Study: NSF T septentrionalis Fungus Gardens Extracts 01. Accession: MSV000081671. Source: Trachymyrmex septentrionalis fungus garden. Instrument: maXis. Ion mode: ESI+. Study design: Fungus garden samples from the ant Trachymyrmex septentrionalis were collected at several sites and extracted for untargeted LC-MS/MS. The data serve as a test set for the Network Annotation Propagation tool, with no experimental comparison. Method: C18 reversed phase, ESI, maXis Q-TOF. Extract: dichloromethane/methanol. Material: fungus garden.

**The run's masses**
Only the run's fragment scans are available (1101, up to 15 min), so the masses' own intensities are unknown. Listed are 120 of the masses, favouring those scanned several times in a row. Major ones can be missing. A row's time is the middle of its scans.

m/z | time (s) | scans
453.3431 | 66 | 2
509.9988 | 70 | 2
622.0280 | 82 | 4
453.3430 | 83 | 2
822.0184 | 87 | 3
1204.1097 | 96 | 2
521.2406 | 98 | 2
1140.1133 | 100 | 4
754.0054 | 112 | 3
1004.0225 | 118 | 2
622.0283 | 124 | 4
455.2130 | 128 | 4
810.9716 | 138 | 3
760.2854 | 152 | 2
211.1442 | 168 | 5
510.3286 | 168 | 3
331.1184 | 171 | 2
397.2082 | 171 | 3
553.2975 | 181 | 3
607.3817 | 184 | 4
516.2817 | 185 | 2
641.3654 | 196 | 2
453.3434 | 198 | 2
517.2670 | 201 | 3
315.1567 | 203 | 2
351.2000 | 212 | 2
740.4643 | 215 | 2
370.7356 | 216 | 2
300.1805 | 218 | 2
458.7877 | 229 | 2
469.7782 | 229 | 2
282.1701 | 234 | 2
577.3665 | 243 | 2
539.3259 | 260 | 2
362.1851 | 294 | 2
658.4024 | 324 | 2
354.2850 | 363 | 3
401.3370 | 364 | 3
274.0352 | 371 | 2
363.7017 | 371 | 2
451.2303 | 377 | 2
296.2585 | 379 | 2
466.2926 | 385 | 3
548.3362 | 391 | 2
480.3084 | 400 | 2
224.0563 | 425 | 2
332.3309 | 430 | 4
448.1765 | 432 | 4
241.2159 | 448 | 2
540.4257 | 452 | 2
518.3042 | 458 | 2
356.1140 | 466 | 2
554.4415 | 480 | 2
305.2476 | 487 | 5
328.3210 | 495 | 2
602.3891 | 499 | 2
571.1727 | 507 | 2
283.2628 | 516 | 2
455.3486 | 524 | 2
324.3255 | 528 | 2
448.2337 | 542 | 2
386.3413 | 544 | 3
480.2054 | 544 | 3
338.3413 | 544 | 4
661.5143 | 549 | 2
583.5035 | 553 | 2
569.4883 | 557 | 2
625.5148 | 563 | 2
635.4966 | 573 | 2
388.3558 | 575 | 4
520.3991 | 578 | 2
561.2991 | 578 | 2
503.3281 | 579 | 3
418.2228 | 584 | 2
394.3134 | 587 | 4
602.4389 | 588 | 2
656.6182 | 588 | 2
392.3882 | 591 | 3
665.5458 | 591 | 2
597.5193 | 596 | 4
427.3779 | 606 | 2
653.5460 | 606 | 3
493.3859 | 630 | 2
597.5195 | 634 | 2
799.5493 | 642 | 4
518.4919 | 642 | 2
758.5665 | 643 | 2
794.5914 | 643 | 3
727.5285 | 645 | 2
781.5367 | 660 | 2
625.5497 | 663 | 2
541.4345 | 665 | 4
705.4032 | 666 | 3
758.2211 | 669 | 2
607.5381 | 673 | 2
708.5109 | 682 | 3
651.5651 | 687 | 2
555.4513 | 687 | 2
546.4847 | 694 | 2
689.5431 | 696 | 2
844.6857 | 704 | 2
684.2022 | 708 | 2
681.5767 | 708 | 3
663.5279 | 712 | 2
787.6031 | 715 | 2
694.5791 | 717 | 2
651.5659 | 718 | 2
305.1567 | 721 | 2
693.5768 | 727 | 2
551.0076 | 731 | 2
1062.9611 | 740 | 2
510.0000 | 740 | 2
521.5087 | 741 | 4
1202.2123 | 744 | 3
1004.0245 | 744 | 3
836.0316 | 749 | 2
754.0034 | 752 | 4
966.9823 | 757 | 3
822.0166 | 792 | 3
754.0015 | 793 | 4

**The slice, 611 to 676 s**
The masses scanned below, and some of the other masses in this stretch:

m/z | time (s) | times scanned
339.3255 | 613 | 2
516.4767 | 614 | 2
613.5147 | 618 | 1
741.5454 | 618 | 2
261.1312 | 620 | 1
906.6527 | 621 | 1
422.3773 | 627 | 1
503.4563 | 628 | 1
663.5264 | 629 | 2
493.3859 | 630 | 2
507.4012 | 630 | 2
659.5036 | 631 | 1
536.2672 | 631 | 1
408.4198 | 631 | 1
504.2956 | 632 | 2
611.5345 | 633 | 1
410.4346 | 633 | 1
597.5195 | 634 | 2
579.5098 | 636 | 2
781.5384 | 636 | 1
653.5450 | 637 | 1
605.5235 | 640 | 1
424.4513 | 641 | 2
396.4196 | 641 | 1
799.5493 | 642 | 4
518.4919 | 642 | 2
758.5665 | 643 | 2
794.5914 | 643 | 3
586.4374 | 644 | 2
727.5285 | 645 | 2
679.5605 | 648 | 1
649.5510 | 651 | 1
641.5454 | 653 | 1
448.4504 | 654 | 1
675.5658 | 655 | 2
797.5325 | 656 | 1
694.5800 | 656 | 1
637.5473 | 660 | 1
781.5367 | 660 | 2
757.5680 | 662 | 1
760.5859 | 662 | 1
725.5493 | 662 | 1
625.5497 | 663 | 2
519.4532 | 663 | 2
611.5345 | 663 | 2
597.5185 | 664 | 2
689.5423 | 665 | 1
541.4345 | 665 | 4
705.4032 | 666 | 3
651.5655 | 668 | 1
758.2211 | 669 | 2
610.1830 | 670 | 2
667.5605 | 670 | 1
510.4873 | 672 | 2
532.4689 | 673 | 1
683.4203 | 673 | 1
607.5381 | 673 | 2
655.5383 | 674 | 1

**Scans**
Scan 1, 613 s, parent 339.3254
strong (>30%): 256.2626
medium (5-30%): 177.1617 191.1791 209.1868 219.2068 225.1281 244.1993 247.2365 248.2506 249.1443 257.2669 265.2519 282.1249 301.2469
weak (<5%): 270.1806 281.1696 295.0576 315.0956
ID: Tentative composition C22H43O2+. This scan alone may not settle the call. Much of the strong signal is not assigned to this ion.

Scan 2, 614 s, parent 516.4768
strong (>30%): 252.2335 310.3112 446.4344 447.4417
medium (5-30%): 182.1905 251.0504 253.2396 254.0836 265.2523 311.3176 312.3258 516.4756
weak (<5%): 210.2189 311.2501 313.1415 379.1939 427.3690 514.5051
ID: Tentative composition C34H62NO2+. This scan alone may not settle the call. (p = 0.79).
Peak assignments:
m/z 516.4756 precursor
m/z 446.4344 C30H56NO+ (loss of C4H6O)
m/z 312.3258 C20H42NO+
m/z 310.3112 C20H40NO+
m/z 265.2523 C18H33O+
m/z 182.1905 C12H24N+

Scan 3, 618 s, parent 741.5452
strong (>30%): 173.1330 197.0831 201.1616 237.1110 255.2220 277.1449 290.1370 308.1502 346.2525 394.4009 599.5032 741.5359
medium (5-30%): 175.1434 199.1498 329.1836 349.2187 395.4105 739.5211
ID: Tentative composition C38H79NO10P+. The selected precursor is its M+1 isotope peak. (p = 0.50)

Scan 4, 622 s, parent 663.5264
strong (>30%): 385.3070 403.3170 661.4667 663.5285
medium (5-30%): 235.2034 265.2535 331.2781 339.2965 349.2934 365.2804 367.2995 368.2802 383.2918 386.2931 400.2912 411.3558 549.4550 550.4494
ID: Tentative composition C37H72N2NaO6+. Another ion of the same compound would help confirm this. (p = 0.76).
Peak assignments:
m/z 663.5285 precursor
m/z 383.2918 C21H39N2O4+
m/z 368.2802 C21H38NO4+
m/z 365.2804 C21H37N2O3+
m/z 349.2934 C19H41O5+
m/z 339.2965 C18H40N2NaO2+
m/z 265.2535 C18H33O+
m/z 235.2034 C14H28NaO+

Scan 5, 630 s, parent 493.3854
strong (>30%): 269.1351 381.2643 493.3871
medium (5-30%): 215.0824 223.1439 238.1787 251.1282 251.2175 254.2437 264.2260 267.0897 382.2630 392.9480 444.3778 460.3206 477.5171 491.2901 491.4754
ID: Tentative composition C28H54NaO5+. This scan alone may not settle the call.

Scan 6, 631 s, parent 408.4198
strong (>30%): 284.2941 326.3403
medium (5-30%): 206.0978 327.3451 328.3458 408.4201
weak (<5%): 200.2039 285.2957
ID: Likely formula C27H53NO ([M+H]+, ion C27H54NO+). (p = 0.96). Class: Fatty Acyls.
Peak assignments:
m/z 408.4201 precursor
m/z 326.3403 C21H44NO+ (loss of C6H10)
m/z 284.2941 C18H38NO+

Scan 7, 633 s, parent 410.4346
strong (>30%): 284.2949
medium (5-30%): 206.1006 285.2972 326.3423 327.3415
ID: Likely formula C27H55NO ([M+H]+, ion C27H56NO+). (p = 0.97). Class: Fatty Acyls.
Candidates for C27H55NO [M+H]+, with the chance of each:
N-nonyloctadecanamide, CCCCCCCCCCCCCCCCCC(=O)NCCCCCCCCC (0.14)
N-(7-methyloctyl)octadecanamide, CCCCCCCCCCCCCCCCCC(=O)NCCCCCCC(C)C (0.04)
something else (0.82)
Peak assignments:
m/z 326.3423 C21H44NO+ (loss of C6H12)
m/z 284.2949 C18H38NO+

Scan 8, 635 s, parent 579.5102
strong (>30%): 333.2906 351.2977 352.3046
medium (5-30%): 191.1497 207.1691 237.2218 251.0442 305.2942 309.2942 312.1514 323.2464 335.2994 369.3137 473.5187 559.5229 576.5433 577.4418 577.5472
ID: Tentative composition C35H67N2O4+. Another ion of the same compound would help confirm this.

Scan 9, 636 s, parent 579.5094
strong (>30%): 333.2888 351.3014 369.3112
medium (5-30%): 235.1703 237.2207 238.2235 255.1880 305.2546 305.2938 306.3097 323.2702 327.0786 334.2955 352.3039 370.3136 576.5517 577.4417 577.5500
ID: Composition C35H67N2O4+; not identified further. Another ion of the same compound would help confirm this. (p = 0.92).
Peak assignments:
m/z 369.3112 C21H41N2O3+
m/z 351.3014 C21H39N2O2+
m/z 334.2955 C18H40NO4+
m/z 333.2888 C21H37N2O+
m/z 323.2702 C19H35N2O2+
m/z 305.2938 C20H37N2+
m/z 237.2207 C16H29O+

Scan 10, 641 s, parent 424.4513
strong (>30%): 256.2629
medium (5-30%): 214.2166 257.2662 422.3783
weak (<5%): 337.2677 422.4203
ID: Likely formula C28H57NO ([M+H]+, ion C28H58NO+). (p = 0.88).
Candidates for C28H57NO [M+H]+, with the chance of each:
N-dodecylhexadecanamide, CCCCCCCCCCCCCCCC(=O)NCCCCCCCCCCCC (0.21)
something else (0.79)
Peak assignments:
m/z 256.2629 C16H34NO+
m/z 214.2166 C13H28NO+

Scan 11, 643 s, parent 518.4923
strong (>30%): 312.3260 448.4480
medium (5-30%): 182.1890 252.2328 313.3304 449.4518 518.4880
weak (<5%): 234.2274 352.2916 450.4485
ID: Tentative composition C34H64NO2+. This scan alone may not settle the call.

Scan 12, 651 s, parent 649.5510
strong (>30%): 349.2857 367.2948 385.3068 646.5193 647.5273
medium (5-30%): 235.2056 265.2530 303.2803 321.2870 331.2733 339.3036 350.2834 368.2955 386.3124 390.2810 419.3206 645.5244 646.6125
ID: Likely formula C39H72N2O5 ([M+H]+, ion C39H73N2O5+). (p = 0.92).
Peak assignments:
m/z 385.3068 C21H41N2O4+
m/z 367.2948 C21H39N2O3+
m/z 350.2834 C25H36N+
m/z 349.2857 C21H37N2O2+
m/z 339.3036 C25H39+
m/z 331.2733 C21H35N2O+
m/z 303.2803 C20H35N2+
m/z 265.2530 C18H33O+
m/z 235.2056 C16H27O+

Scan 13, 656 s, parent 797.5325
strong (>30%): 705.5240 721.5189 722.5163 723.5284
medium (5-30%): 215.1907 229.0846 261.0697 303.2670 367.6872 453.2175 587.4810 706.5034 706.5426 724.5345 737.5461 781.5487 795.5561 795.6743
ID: Likely formula C42H79O10P ([M+Na]+, ion C42H79NaO10P+). (p = 0.71). Class: Glycerophospholipids. This scan alone may not settle the call.
Peak assignments:
m/z 723.5284 C40H77NaO7P+ (loss of C2H2O3)
m/z 229.0846 C14H13O3+

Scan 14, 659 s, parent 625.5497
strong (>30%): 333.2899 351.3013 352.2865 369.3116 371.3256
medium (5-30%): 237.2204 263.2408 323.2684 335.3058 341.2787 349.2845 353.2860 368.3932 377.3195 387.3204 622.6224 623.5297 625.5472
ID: Likely formula C37H72N2O5 ([M+H]+, ion C37H73N2O5+). (p = 0.78).
Candidates for C37H72N2O5 [M+H]+, with the chance of each:
CCCCCCCCCCCCCCCC(=O)OC(CCCCCCCCCCCCC)CC(=O)NC(CCCN)C(=O)O (0.29)
CCCCCCCCCCCCCCCC(=O)OC(CCCCCCCC)CCCCCCC(=O)NC(CCCN)C(=O)O (0.08)
something else (0.63)
Peak assignments:
m/z 625.5472 precursor
m/z 387.3204 C21H43N2O4+
m/z 371.3256 C21H43N2O3+
m/z 369.3116 C21H41N2O3+
m/z 351.3013 C21H39N2O2+
m/z 341.2787 C19H37N2O3+
m/z 335.3058 C21H39N2O+
m/z 333.2899 C21H37N2O+
m/z 323.2684 C19H35N2O2+
m/z 237.2204 C16H29O+

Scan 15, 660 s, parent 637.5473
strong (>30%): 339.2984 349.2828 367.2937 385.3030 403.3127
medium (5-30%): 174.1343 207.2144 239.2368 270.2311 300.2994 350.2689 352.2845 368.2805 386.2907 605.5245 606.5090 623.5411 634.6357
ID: Tentative composition C38H73N2O5+. This scan alone may not settle the call.

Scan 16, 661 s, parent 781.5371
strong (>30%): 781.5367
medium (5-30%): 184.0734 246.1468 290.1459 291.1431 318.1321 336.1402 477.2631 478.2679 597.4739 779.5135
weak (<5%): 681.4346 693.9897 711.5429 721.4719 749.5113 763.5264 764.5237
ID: Precursor loses H2O to 763.5264, CH4O to 749.5113. No formula scored well. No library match.

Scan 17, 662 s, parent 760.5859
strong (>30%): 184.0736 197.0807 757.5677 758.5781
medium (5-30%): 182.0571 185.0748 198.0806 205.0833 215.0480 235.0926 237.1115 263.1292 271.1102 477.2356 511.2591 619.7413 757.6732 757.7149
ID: PC 34:1, C42H82NO8P, [M+H]+; phosphatidylcholine by its class-specific fragments.
Peak assignments:
m/z 263.1292 C18H17NO+•
m/z 237.1115 C13H17O4+
m/z 197.0807 C10H13O4+
m/z 184.0736 C5H15NO4P+
m/z 182.0571 C5H13NO4P+

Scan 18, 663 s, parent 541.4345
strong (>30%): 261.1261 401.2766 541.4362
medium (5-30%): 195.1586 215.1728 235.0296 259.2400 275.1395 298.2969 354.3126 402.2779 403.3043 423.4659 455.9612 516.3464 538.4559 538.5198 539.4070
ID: Tentative composition C30H63NaO4P+. This scan alone may not settle the call.

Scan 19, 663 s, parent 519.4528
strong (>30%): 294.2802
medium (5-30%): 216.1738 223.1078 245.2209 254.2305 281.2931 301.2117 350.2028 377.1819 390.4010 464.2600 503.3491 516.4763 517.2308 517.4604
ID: Tentative composition C30H64O4P+. Another ion of the same compound would help confirm this. Much of the strong signal is not assigned to this ion.

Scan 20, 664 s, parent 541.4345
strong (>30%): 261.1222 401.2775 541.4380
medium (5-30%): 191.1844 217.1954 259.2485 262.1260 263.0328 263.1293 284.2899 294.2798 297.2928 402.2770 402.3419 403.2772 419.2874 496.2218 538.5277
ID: Tentative composition C30H63NaO4P+. (p = 0.53).
Peak assignments:
m/z 541.4380 precursor
m/z 401.2775 C20H43NaO4P+
m/z 261.1222 C10H23NaO4P+
m/z 217.1954 C16H25+

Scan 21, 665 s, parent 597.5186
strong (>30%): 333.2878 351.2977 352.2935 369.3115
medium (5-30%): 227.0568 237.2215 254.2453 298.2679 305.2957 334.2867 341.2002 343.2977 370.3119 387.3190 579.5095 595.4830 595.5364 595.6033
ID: Tentative composition C35H69N2O5+. This scan alone may not settle the call.

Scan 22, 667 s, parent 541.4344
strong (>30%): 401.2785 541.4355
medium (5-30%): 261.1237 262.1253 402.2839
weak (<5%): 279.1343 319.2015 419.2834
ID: Tentative composition C30H63NaO4P+. This scan alone may not settle the call. (p = 0.69).
Peak assignments:
m/z 541.4355 precursor
m/z 401.2785 C20H43NaO4P+

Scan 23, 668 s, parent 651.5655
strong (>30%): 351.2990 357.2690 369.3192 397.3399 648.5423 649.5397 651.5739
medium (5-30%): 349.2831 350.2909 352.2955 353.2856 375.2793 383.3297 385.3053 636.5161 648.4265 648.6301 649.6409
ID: Composition C39H75N2O5+; not identified further. This scan alone may not settle the call.

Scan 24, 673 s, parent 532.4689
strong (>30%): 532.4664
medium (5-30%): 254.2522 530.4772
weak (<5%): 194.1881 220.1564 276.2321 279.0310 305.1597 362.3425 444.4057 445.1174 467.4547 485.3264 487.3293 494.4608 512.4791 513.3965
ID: Composition C32H63NNaO3+; not identified further. Another ion of the same compound would help confirm this.

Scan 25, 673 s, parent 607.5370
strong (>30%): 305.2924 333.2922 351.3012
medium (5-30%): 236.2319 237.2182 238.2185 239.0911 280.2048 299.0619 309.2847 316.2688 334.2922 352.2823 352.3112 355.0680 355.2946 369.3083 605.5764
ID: Tentative composition C37H71N2O4+. This scan alone may not settle the call.

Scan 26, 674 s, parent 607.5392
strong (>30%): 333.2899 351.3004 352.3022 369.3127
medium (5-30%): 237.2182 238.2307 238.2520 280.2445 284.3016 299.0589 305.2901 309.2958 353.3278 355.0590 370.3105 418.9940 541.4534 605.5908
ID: Tentative composition C37H71N2O4+. (p = 0.85).
Peak assignments:
m/z 351.3004 C21H39N2O2+
m/z 333.2899 C21H37N2O+
m/z 238.2520 C16H32N+

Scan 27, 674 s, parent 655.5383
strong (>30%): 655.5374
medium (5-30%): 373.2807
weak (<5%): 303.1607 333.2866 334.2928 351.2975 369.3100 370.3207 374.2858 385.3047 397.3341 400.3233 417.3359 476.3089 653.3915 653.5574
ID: Tentative composition C41H71N2O4+. This scan alone may not settle the call.

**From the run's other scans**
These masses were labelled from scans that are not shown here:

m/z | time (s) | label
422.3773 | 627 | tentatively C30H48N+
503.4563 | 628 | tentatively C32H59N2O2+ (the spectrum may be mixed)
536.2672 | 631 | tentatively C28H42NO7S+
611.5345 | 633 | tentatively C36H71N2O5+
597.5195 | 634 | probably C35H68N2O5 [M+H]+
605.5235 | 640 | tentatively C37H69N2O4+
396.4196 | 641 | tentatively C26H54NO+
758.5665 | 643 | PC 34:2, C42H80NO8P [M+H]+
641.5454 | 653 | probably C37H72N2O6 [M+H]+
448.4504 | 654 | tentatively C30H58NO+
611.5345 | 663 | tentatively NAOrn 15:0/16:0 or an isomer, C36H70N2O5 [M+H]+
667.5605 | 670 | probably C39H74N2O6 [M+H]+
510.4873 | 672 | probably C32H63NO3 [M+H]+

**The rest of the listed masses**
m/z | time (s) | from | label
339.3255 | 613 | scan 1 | tentatively C22H43O2+ (the spectrum may be mixed)
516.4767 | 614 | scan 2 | tentatively C34H62NO2+
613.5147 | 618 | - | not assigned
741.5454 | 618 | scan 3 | perhaps an isotope peak of C38H79NO10P+
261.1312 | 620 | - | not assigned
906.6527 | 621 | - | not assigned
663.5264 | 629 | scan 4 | tentatively C37H72N2NaO6+
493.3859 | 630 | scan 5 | tentatively C28H54NaO5+
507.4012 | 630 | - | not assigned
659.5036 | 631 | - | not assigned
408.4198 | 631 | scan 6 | probably C27H53NO [M+H]+
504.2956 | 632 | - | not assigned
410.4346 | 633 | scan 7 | probably C27H55NO [M+H]+
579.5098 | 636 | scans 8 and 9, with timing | probably [M+H-H2O]+ of the molecule that gives 597.5195 (C35H68N2O5)
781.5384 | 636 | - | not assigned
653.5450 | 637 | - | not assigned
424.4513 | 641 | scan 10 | probably C28H57NO [M+H]+
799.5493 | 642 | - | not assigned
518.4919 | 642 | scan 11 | tentatively C34H64NO2+
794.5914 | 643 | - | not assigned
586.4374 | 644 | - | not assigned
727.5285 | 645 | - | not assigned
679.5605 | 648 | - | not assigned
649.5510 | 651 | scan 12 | probably C39H72N2O5 [M+H]+
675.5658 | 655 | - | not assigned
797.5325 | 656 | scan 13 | probably C42H79O10P [M+Na]+
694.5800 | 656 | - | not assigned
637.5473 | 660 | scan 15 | tentatively C38H73N2O5+
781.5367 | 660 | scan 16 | not assigned
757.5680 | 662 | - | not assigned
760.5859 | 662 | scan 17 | PC 34:1, C42H82NO8P [M+H]+
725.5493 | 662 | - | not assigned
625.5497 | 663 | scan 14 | probably C37H72N2O5 [M+H]+
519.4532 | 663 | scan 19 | tentatively C30H64O4P+ (the spectrum may be mixed)
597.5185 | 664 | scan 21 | tentatively C35H69N2O5+
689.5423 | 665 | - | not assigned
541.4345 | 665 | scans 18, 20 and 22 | tentatively C30H63NaO4P+
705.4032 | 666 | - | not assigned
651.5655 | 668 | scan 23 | probably C39H75N2O5+
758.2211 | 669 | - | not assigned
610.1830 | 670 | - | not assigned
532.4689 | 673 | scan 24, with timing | probably [M+Na]+ of the molecule that gives 510.4873 (C32H63NO3)
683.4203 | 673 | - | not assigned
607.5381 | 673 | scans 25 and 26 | tentatively C37H71N2O4+
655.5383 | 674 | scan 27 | tentatively C41H71N2O4+

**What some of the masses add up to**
- At 634 s, 2 masses probably come from one molecule, C35H68N2O5: 597.5195 [M+H]+ and 579.5098 [M+H-H2O]+.
- At 672 s, 2 masses probably come from one molecule, C32H63NO3: 510.4873 [M+H]+ and 532.4689 [M+Na]+.